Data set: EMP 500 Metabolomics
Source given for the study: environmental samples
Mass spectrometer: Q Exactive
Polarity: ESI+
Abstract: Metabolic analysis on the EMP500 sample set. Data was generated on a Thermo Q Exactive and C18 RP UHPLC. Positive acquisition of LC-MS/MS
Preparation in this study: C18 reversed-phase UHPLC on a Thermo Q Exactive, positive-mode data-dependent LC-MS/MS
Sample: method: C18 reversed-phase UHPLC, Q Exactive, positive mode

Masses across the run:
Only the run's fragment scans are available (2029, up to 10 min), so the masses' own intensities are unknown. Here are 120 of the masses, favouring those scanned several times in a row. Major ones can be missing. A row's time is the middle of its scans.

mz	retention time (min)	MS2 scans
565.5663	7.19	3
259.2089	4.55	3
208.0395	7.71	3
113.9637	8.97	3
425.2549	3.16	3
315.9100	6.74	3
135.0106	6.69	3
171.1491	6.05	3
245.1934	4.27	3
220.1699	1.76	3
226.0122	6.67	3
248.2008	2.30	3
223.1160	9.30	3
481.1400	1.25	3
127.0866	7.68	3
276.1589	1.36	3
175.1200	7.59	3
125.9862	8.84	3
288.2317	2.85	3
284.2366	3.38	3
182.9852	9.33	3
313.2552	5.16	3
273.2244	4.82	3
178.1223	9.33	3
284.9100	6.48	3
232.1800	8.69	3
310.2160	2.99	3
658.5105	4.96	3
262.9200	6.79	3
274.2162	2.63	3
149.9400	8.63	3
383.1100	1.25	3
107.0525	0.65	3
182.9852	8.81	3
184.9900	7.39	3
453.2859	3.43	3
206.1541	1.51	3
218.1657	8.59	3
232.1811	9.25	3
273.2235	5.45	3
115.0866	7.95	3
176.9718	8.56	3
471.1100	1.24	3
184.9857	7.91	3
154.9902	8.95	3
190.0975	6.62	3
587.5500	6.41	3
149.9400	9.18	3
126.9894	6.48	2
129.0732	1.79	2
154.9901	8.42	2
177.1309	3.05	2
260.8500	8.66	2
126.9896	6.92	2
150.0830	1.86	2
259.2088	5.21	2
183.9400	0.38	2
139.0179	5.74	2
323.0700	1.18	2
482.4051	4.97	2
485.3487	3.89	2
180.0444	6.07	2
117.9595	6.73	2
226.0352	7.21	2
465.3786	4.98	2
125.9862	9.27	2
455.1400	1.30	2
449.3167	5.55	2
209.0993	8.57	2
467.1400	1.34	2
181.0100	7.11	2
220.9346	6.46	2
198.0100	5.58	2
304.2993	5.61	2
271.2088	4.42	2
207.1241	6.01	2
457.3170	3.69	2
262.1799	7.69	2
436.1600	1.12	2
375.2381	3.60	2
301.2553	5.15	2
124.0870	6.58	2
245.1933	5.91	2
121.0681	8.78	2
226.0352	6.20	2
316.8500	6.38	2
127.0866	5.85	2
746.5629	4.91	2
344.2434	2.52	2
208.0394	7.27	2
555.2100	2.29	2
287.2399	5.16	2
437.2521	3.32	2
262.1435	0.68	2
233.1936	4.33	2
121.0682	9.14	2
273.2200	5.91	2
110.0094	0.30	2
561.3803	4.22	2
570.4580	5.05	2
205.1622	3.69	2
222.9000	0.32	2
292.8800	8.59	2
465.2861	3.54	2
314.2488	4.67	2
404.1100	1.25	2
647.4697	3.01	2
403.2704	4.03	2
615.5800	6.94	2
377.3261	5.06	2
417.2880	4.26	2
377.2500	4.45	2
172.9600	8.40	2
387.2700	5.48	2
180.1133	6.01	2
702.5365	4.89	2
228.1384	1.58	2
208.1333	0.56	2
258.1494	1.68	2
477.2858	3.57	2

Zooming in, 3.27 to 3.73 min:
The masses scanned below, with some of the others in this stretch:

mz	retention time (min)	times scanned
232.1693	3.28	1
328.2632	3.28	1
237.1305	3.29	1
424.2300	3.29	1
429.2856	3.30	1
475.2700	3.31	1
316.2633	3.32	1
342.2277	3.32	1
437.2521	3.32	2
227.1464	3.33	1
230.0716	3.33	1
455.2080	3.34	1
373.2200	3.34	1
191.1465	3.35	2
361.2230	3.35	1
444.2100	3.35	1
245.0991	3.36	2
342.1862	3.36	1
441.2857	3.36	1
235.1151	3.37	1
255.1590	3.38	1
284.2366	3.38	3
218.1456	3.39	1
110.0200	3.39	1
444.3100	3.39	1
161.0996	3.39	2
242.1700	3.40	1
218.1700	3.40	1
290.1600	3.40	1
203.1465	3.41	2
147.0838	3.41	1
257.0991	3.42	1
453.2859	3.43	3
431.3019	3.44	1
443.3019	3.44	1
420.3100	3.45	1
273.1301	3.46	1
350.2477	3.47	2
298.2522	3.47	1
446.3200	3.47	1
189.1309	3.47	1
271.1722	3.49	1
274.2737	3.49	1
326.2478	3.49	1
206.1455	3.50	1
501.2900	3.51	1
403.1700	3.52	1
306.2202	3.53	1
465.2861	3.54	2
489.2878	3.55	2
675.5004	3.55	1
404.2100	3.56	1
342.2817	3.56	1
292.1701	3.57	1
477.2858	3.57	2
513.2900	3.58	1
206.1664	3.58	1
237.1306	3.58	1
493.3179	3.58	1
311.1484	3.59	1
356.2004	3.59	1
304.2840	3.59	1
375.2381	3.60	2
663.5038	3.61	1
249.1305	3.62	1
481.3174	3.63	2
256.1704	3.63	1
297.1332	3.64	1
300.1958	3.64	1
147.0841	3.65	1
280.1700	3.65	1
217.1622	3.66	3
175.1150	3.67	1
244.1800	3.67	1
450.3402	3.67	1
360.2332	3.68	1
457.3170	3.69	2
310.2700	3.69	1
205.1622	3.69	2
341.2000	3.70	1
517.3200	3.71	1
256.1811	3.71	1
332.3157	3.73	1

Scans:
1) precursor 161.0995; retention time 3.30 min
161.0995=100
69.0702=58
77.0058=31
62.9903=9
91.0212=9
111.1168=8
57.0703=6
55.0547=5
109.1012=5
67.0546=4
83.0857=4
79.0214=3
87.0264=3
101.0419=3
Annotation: Ion C8H17OS+, likely [M+H]+ of C8H16OS; structure open. Confidence 0.85.
Ranked candidates for C8H16OS [M+H]+: 1-sulfinyloctane, CCCCCCCC=S=O: 0.22; 3-butyl-1-oxido-2,3,4,5-tetrahydrothiophen-1-ium, CCCCC1CC[S+]([O-])C1: 0.04; 2,4,6-trimethylthiane 1-oxide, CC1CC(C)S(=O)C(C)C1: 0.04; other: 0.70
Peak formulas, by exact mass: 161.0995: precursor; 111.1168: C8H15+ (H2OS lost); 109.1012: C8H13+; 101.0419: C5H9S+ (C3H8O lost); 91.0212: C3H7OS+ (C5H10 lost); 87.0264: C4H7S+ (C4H10O lost); 83.0857: C6H11+ (C2H6OS lost); 79.0214: C2H7OS+ (C6H10 lost); 77.0058: C2H5OS+ (C6H12 lost); 69.0702: C5H9+ (C3H8OS lost); 67.0546: C5H7+; 62.9903: CH3OS+ (C7H14 lost); 57.0703: C4H9+; 55.0547: C4H7+

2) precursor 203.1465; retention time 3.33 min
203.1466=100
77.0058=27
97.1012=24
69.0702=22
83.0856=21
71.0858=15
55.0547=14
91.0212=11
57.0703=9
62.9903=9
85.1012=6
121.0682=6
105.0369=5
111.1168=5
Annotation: Ion C11H23OS+, likely [M+H]+ of C11H22OS; structure open. Confidence 0.76.
Peak formulas, by exact mass: 203.1466: precursor; 121.0682: C5H13OS+ (C6H10 lost); 111.1168: C8H15+ (C3H8OS lost); 105.0369: C4H9OS+ (C7H14 lost); 97.1012: C7H13+; 91.0212: C3H7OS+; 85.1012: C6H13+; 83.0856: C6H11+; 77.0058: C2H5OS+; 71.0858: C5H11+; 69.0702: C5H9+; 62.9903: CH3OS+; 57.0703: C4H9+; 55.0547: C4H7+

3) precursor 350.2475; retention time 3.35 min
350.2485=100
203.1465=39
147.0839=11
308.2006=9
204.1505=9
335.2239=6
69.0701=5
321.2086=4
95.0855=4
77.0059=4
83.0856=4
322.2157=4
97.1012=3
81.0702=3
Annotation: Best ion formula, uncertain: C24H32NO+. A better scan would help confirm this.

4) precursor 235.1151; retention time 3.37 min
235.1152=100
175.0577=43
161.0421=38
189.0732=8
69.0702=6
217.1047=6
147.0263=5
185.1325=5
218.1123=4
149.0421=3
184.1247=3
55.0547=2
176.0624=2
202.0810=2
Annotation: Ion formula C14H19OS+; adduct and structure open. Confidence 0.99.
Peak formulas, by exact mass: 235.1152: precursor; 218.1123: C14H18S+•; 217.1047: C14H17S+ (H2O lost); 189.0732: C12H13S+ (C2H6O lost); 185.1325: C14H17+ (H2OS lost); 175.0577: C11H11S+ (C3H8O lost); 161.0421: C10H9S+ (C4H10O lost); 149.0421: C9H9S+ (C5H10O lost); 147.0263: C9H7S+ (C5H12O lost); 69.0702: C5H9+; 55.0547: C4H7+

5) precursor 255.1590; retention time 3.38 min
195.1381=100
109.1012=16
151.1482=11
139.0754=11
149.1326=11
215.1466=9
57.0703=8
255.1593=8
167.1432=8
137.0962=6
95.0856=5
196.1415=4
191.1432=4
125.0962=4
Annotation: Ion C14H23O4+, likely [M+H]+ of C14H22O4; structure open. Confidence 0.91.
Peak formulas, by exact mass: 255.1593: precursor; 195.1381: C12H19O2+ (C2H4O2 lost); 191.1432: C13H19O+ (CH2O2 + H2O lost); 167.1432: C11H19O+ (C3H4O3 lost); 151.1482: C11H19+; 149.1326: C11H17+; 139.0754: C8H11O2+; 137.0962: C9H13O+; 125.0962: C8H13O+; 109.1012: C8H13+; 95.0856: C7H11+; 57.0703: C4H9+

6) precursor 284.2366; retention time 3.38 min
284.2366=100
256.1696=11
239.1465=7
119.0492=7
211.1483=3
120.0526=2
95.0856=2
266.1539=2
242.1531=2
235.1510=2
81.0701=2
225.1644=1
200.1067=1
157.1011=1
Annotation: Ion formula C20H30N+; adduct and structure open. A better scan would help confirm this.

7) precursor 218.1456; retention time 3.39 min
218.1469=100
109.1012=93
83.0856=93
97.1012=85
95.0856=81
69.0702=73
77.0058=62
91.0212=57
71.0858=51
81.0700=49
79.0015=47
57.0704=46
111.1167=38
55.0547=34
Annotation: No confident formula. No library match.

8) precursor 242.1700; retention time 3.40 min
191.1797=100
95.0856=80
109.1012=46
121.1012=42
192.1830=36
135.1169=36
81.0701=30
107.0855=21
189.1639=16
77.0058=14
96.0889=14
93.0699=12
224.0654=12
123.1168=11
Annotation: By mass alone: 135.1169 C10H15+, 123.1168 C9H15+, 121.1012 C9H13+, 109.1012 C8H13+, 107.0855 C8H11+, 95.0856 C7H11+, 93.0699 C7H9+, 81.0701 C6H9+. No confident formula. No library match.

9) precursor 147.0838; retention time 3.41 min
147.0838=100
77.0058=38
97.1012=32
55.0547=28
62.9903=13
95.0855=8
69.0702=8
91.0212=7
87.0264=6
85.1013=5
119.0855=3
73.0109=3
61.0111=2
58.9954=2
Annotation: Ion C7H15OS+, likely [M+H]+ of C7H14OS; structure open. Confidence 0.85.
Peak formulas, by exact mass: 147.0838: precursor; 97.1012: C7H13+ (H2OS lost); 95.0855: C7H11+; 91.0212: C3H7OS+ (C4H8 lost); 87.0264: C4H7S+ (C3H8O lost); 85.1013: C6H13+ (CH2OS lost); 77.0058: C2H5OS+ (C5H10 lost); 73.0109: C3H5S+ (C4H10O lost); 69.0702: C5H9+ (C2H6OS lost); 62.9903: CH3OS+ (C6H12 lost); 61.0111: C2H5S+ (C5H10O lost); 58.9954: C2H3S+ (C5H12O lost); 55.0547: C4H7+ (C3H8OS lost)

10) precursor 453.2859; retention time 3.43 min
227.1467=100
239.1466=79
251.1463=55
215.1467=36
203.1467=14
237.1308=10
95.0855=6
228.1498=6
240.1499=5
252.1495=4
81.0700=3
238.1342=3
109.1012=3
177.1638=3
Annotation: Best ion formula, uncertain: C25H41O7+. A better scan would help confirm this. Some main peaks are unassigned, so the spectrum may be mixed.

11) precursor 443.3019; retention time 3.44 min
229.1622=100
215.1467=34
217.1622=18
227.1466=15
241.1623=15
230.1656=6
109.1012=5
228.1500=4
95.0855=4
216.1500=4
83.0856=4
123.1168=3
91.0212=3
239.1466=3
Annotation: Ranked ion formulas (unconfirmed): C25H47O2S2+ 0.11. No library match.

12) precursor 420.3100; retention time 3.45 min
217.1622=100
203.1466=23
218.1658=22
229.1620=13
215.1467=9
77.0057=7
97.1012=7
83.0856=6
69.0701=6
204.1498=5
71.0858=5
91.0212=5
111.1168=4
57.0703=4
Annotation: Best ion formula, uncertain: C25H42NO4+. Some main peaks are unassigned, so the spectrum may be mixed.

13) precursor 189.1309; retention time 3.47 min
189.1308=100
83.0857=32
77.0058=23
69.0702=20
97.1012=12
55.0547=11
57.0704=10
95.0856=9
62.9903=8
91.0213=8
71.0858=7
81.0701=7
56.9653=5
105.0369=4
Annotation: Ion C10H21OS+, likely [M+H]+ of C10H20OS; structure open. Confidence 0.90.
Peak formulas, by exact mass: 189.1308: precursor; 105.0369: C4H9OS+ (C6H12 lost); 97.1012: C7H13+ (C3H8OS lost); 95.0856: C7H11+; 91.0213: C3H7OS+ (C7H14 lost); 83.0857: C6H11+; 81.0701: C6H9+; 77.0058: C2H5OS+; 71.0858: C5H11+; 69.0702: C5H9+; 62.9903: CH3OS+; 57.0704: C4H9+; 55.0547: C4H7+

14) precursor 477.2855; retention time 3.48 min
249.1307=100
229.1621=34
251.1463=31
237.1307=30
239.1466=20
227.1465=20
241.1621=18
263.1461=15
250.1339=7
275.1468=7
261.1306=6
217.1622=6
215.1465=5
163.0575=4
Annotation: Ranked ion formulas (unconfirmed): C28H45O2S2+ 0.10. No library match.

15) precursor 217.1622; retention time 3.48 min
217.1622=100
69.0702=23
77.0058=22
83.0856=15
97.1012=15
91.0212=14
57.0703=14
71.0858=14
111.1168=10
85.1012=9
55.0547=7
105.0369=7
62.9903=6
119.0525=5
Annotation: Ion C12H25OS+, likely [M+H]+ of C12H24OS; structure open. Confidence 0.94.
Ranked candidates for C12H24OS [M+H]+: CCCCCCCCCCCC=S=O (in silico): 0.10; other: 0.90
Peak formulas, by exact mass: 217.1622: precursor; 119.0525: C5H11OS+ (C7H14 lost); 111.1168: C8H15+; 105.0369: C4H9OS+; 97.1012: C7H13+; 91.0212: C3H7OS+; 85.1012: C6H13+; 83.0856: C6H11+; 77.0058: C2H5OS+; 71.0858: C5H11+; 69.0702: C5H9+; 62.9903: CH3OS+; 57.0703: C4H9+; 55.0547: C4H7+

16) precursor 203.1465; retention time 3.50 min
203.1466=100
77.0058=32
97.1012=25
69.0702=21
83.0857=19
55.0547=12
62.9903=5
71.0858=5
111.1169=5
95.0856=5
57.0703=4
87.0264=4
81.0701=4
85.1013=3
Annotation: Ion C11H23OS+, likely [M+H]+ of C11H22OS; structure open. Confidence 0.76.
Peak formulas, by exact mass: 203.1466: precursor; 111.1169: C8H15+ (C3H8OS lost); 97.1012: C7H13+; 95.0856: C7H11+; 87.0264: C4H7S+; 85.1013: C6H13+; 83.0857: C6H11+; 81.0701: C6H9+; 77.0058: C2H5OS+; 71.0858: C5H11+; 69.0702: C5H9+; 62.9903: CH3OS+; 57.0703: C4H9+; 55.0547: C4H7+

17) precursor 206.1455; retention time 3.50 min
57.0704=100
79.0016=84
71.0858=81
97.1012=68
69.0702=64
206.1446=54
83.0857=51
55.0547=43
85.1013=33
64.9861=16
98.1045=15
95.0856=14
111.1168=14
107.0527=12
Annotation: No confident formula. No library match.

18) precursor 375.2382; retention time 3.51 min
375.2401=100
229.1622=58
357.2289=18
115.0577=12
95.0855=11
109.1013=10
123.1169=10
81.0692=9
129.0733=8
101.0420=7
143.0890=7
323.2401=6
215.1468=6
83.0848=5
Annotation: Precursor loses H2O to 357.2289. Ranked ion formulas (unconfirmed): C20H39O2S2+ 0.54. The first would be C20H38O2S2 as [M+H]+. Assuming C20H39O2S2+: fragment formulas: 357.2289 C20H37OS2+, 323.2401 C20H35OS+, 229.1622 C13H25OS+, 215.1468 C12H23OS+, 143.0890 C8H15S+, 129.0733 C7H13S+, 123.1169 C9H15+, 115.0577 C6H11S+, 109.1013 C8H13+, 101.0420 C5H9S+, 95.0855 C7H11+, 83.0848 C6H11+, 81.0692 C6H9+. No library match.

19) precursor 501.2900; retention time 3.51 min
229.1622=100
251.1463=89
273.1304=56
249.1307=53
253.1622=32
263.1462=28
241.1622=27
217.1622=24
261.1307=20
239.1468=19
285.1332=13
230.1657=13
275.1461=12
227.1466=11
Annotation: Possibly a dimer of the ion at 251.1463. Ranked ion formulas (unconfirmed): C26H45O7S+ 0.09. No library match.

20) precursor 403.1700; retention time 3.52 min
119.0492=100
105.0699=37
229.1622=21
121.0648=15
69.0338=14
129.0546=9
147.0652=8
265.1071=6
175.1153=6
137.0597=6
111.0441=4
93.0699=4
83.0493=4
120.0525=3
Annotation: By mass alone: 105.0699 C8H9+, 69.0338 C4H5O+. Ranked ion formulas (unconfirmed): C21H27N2O4S+ 0.11. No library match.

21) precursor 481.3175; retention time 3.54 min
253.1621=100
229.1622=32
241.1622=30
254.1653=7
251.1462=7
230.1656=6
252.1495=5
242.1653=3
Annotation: No confident formula. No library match.

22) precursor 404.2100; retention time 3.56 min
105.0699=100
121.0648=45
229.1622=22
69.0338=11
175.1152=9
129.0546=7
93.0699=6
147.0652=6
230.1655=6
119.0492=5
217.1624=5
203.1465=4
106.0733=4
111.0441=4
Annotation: Ion C22H30NO6+, likely [M+NH4]+ of C22H26O6; structure open. Confidence 0.95.
Ranked candidates for C22H26O6 [M+NH4]+: Cc1ccc(C2OC3COC(c4ccc(C)cc4)OC3C(C(O)CO)O2)cc1: 0.47; Cc1ccc(C2OCC(C(O)C(O)C3COC(c4ccc(C)cc4)O3)O2)cc1: 0.09; Cc1ccccc1C1OC2COC(c3ccccc3C)OC2C(C(O)CO)O1: 0.04; Cc1ccc(C2OCC(C3OC(c4ccc(C)cc4)OC3C(O)CO)O2)cc1: 0.03; other: 0.37
Peak formulas, by exact mass: 147.0652: C6H11O4+; 129.0546: C6H9O3+; 121.0648: C8H9O+; 119.0492: C8H7O+; 105.0699: C8H9+; 93.0699: C7H9+; 69.0338: C4H5O+

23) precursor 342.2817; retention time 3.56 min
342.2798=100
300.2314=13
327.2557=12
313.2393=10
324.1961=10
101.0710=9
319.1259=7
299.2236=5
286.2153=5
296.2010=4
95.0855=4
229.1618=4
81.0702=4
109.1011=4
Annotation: By mass alone: 109.1011 C8H13+, 101.0710 C4H9N2O+, 95.0855 C7H11+, 81.0702 C6H9+. No confident formula. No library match.

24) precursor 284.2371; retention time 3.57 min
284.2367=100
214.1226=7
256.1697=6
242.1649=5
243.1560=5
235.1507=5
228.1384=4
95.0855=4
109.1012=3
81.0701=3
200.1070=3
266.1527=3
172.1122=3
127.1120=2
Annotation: Ion formula C20H30N+; adduct and structure open. A better scan would help confirm this.

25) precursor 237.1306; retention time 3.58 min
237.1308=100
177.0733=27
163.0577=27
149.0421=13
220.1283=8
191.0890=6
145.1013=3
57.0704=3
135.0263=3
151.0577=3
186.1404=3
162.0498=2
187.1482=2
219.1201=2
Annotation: Ion formula C14H21OS+; adduct and structure open. Confidence 0.99.
Peak formulas, by exact mass: 237.1308: precursor; 220.1283: C14H20S+•; 219.1201: C14H19S+ (H2O lost); 191.0890: C12H15S+ (C2H6O lost); 187.1482: C14H19+ (H2OS lost); 177.0733: C11H13S+ (C3H8O lost); 163.0577: C10H11S+ (C4H10O lost); 151.0577: C9H11S+ (C5H10O lost); 149.0421: C9H9S+ (C5H12O lost); 145.1013: C11H13+ (C3H8OS lost); 135.0263: C8H7S+; 57.0704: C4H9+

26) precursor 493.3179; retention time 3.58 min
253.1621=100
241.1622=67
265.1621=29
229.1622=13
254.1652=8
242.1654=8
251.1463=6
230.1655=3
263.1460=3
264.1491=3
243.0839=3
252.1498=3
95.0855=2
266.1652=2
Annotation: No confident formula. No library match.

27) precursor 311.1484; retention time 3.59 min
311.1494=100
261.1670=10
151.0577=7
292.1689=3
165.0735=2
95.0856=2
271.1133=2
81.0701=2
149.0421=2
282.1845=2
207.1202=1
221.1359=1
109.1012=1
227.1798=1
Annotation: By mass alone: 109.1012 C8H13+, 95.0856 C7H11+, 81.0701 C6H9+. No confident formula. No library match.

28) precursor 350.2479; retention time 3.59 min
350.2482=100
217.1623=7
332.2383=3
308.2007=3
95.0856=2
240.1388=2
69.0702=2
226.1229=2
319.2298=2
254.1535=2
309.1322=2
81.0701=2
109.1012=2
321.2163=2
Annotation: Best ion formula, uncertain: C24H32NO+. Confidence 0.57.
Ranked candidates for C24H31NO [M+H]+: Abiraterone, CC12CCC(O)CC1=CCC1C2CCC2(C)C(c3cccnc3)=CCC12: 0.09; CC12CCC3C(CCC4CC(O)CCC43C)C1=CC=C2c1cccnc1: 0.03; other: 0.88
Peak formulas, by exact mass: 350.2482: precursor; 332.2383: C24H30N+ (H2O lost); 319.2298: C23H29N+•; 308.2007: C21H26NO+ (C3H6 lost); 254.1535: C17H20NO+ (C7H12 lost); 240.1388: C16H18NO+; 226.1229: C15H16NO+; 109.1012: C8H13+; 95.0856: C7H11+; 81.0701: C6H9+; 69.0702: C5H9+

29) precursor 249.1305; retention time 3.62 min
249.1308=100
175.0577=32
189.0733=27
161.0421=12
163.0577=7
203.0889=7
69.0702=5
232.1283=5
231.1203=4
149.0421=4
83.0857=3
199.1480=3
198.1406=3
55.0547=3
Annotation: Ion formula C15H21OS+; adduct and structure open. Confidence 0.99.
Peak formulas, by exact mass: 249.1308: precursor; 232.1283: C15H20S+•; 231.1203: C15H19S+ (H2O lost); 203.0889: C13H15S+ (C2H6O lost); 199.1480: C15H19+ (H2OS lost); 189.0733: C12H13S+ (C3H8O lost); 175.0577: C11H11S+ (C4H10O lost); 163.0577: C10H11S+ (C5H10O lost); 161.0421: C10H9S+ (C5H12O lost); 149.0421: C9H9S+; 83.0857: C6H11+; 69.0702: C5H9+; 55.0547: C4H7+

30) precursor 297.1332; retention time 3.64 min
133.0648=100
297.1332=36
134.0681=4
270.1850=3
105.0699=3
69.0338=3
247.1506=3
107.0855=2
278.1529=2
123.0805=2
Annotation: Ion C15H21O6+, likely [M+H]+ of C15H20O6; structure open. Confidence 0.91.
Peak formulas, by exact mass: 297.1332: precursor; 133.0648: C9H9O+

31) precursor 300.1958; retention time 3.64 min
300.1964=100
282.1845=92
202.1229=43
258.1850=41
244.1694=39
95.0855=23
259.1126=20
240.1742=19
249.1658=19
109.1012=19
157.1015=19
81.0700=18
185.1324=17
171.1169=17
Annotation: Ion formula C19H26NO2+; adduct and structure open. Confidence 0.99.
Peak formulas, by exact mass: 300.1964: precursor; 282.1845: C19H24NO+ (H2O lost); 258.1850: C17H24NO+ (C2H2O lost); 244.1694: C16H22NO+ (C3H4O lost); 240.1742: C17H22N+ (C2H4O2 lost); 202.1229: C13H16NO+ (C6H10O lost); 185.1324: C14H17+; 171.1169: C13H15+; 157.1015: C12H13+; 109.1012: C8H13+; 95.0855: C7H11+; 81.0700: C6H9+

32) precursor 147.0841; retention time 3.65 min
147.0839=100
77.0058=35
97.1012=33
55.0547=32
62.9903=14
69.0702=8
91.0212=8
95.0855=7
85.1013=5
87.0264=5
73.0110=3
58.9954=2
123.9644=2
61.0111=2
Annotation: Ion C7H15OS+, likely [M+H]+ of C7H14OS; structure open. Confidence 0.85.
Peak formulas, by exact mass: 147.0839: precursor; 97.1012: C7H13+ (H2OS lost); 95.0855: C7H11+; 91.0212: C3H7OS+ (C4H8 lost); 87.0264: C4H7S+ (C3H8O lost); 85.1013: C6H13+ (CH2OS lost); 77.0058: C2H5OS+ (C5H10 lost); 73.0110: C3H5S+ (C4H10O lost); 69.0702: C5H9+ (C2H6OS lost); 62.9903: CH3OS+ (C6H12 lost); 61.0111: C2H5S+ (C5H10O lost); 58.9954: C2H3S+ (C5H12O lost); 55.0547: C4H7+ (C3H8OS lost)

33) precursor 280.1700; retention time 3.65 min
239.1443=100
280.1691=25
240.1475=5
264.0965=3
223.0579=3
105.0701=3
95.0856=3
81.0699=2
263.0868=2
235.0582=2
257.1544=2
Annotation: Best ion formula, uncertain: C19H22NO+. Confidence 0.80.
Peak formulas, by exact mass: 280.1691: precursor; 239.1443: C17H19O+ (C2H3N lost)

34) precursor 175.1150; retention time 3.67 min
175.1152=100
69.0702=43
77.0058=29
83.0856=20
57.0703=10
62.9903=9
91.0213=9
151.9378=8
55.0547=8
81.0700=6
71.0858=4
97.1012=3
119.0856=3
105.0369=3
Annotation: Ion C9H19OS+, likely [M+H]+ of C9H18OS; structure open. Confidence 0.78.
Peak formulas, by exact mass: 175.1152: precursor; 105.0369: C4H9OS+ (C5H10 lost); 97.1012: C7H13+ (C2H6OS lost); 91.0213: C3H7OS+ (C6H12 lost); 83.0856: C6H11+ (C3H8OS lost); 81.0700: C6H9+; 77.0058: C2H5OS+ (C7H14 lost); 71.0858: C5H11+; 69.0702: C5H9+; 62.9903: CH3OS+; 57.0703: C4H9+; 55.0547: C4H7+

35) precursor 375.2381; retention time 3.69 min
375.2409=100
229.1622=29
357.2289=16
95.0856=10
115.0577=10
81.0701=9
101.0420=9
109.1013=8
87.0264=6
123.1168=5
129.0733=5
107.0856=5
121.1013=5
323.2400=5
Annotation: Ion C20H39O2S2+; neutral C20H38O2S2, RDBE 2; structure open.
Peak formulas, by exact mass: 375.2409: precursor; 357.2289: C20H37OS2+ (H2O lost); 323.2400: C20H35OS+; 229.1622: C13H25OS+; 129.0733: C7H13S+; 123.1168: C9H15+; 121.1013: C9H13+; 115.0577: C6H11S+; 109.1013: C8H13+; 107.0856: C8H11+; 101.0420: C5H9S+; 95.0856: C7H11+; 87.0264: C4H7S+; 81.0701: C6H9+

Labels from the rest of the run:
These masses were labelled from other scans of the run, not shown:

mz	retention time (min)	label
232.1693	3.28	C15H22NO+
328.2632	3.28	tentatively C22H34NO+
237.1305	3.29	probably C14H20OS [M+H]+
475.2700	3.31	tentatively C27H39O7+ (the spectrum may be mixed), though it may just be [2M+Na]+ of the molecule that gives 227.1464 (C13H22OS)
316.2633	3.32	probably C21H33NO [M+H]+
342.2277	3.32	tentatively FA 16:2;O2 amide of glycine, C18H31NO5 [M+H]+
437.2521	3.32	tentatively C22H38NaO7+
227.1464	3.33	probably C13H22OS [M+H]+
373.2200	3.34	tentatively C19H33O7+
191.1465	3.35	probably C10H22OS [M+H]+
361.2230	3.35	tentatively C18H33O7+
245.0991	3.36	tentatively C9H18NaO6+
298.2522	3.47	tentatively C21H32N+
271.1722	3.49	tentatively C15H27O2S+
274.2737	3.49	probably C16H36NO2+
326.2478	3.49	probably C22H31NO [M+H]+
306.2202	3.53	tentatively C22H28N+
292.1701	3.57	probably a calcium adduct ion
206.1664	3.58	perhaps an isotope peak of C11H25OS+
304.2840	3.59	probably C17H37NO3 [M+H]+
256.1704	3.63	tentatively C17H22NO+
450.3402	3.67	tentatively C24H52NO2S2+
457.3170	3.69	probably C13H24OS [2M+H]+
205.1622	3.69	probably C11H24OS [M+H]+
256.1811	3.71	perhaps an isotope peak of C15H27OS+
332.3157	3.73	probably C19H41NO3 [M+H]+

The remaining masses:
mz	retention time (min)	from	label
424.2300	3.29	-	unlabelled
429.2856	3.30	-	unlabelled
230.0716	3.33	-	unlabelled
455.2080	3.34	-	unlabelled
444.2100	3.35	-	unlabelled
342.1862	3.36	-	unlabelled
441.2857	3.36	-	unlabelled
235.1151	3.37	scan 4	C14H19OS+
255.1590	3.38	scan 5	probably C14H22O4 [M+H]+
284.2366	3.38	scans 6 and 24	probably C20H30N+
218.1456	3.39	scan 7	unlabelled
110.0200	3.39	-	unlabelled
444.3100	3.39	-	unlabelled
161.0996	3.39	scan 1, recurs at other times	probably C8H16OS [M+H]+ (perhaps background, or a peak's tail)
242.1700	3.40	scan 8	unlabelled
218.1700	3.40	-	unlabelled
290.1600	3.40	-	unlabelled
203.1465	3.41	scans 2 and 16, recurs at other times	probably C11H22OS [M+H]+ (perhaps background, or a peak's tail)
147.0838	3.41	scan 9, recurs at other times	probably C7H14OS [M+H]+ (perhaps background, or a peak's tail)
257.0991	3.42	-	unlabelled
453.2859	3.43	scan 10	tentatively C25H41O7+ (the spectrum may be mixed)
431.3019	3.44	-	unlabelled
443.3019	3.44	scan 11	unlabelled
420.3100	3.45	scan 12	tentatively C25H42NO4+ (the spectrum may be mixed)
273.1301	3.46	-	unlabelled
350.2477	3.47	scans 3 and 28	tentatively C24H32NO+
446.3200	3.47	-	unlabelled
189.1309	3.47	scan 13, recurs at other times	probably C10H20OS [M+H]+ (perhaps background, or a peak's tail)
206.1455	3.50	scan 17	unlabelled
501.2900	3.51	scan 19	unlabelled
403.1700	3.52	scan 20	unlabelled
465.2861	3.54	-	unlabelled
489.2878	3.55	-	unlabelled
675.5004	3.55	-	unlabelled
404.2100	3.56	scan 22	probably C22H26O6 [M+NH4]+
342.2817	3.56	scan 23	unlabelled
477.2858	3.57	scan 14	unlabelled
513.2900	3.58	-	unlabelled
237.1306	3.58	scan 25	C14H21OS+
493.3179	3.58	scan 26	unlabelled
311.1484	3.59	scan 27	unlabelled
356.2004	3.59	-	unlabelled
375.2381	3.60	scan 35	C20H39O2S2+
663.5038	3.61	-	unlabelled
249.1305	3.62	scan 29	C15H21OS+
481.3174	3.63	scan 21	unlabelled
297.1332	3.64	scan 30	probably C15H20O6 [M+H]+
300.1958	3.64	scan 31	C19H26NO2+
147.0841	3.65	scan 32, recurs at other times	probably C7H14OS [M+H]+ (perhaps background, or a peak's tail)
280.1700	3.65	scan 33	tentatively C19H22NO+
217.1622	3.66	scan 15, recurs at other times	probably C12H24OS [M+H]+ (perhaps background, or a peak's tail)
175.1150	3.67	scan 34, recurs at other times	probably C9H18OS [M+H]+ (perhaps background, or a peak's tail)
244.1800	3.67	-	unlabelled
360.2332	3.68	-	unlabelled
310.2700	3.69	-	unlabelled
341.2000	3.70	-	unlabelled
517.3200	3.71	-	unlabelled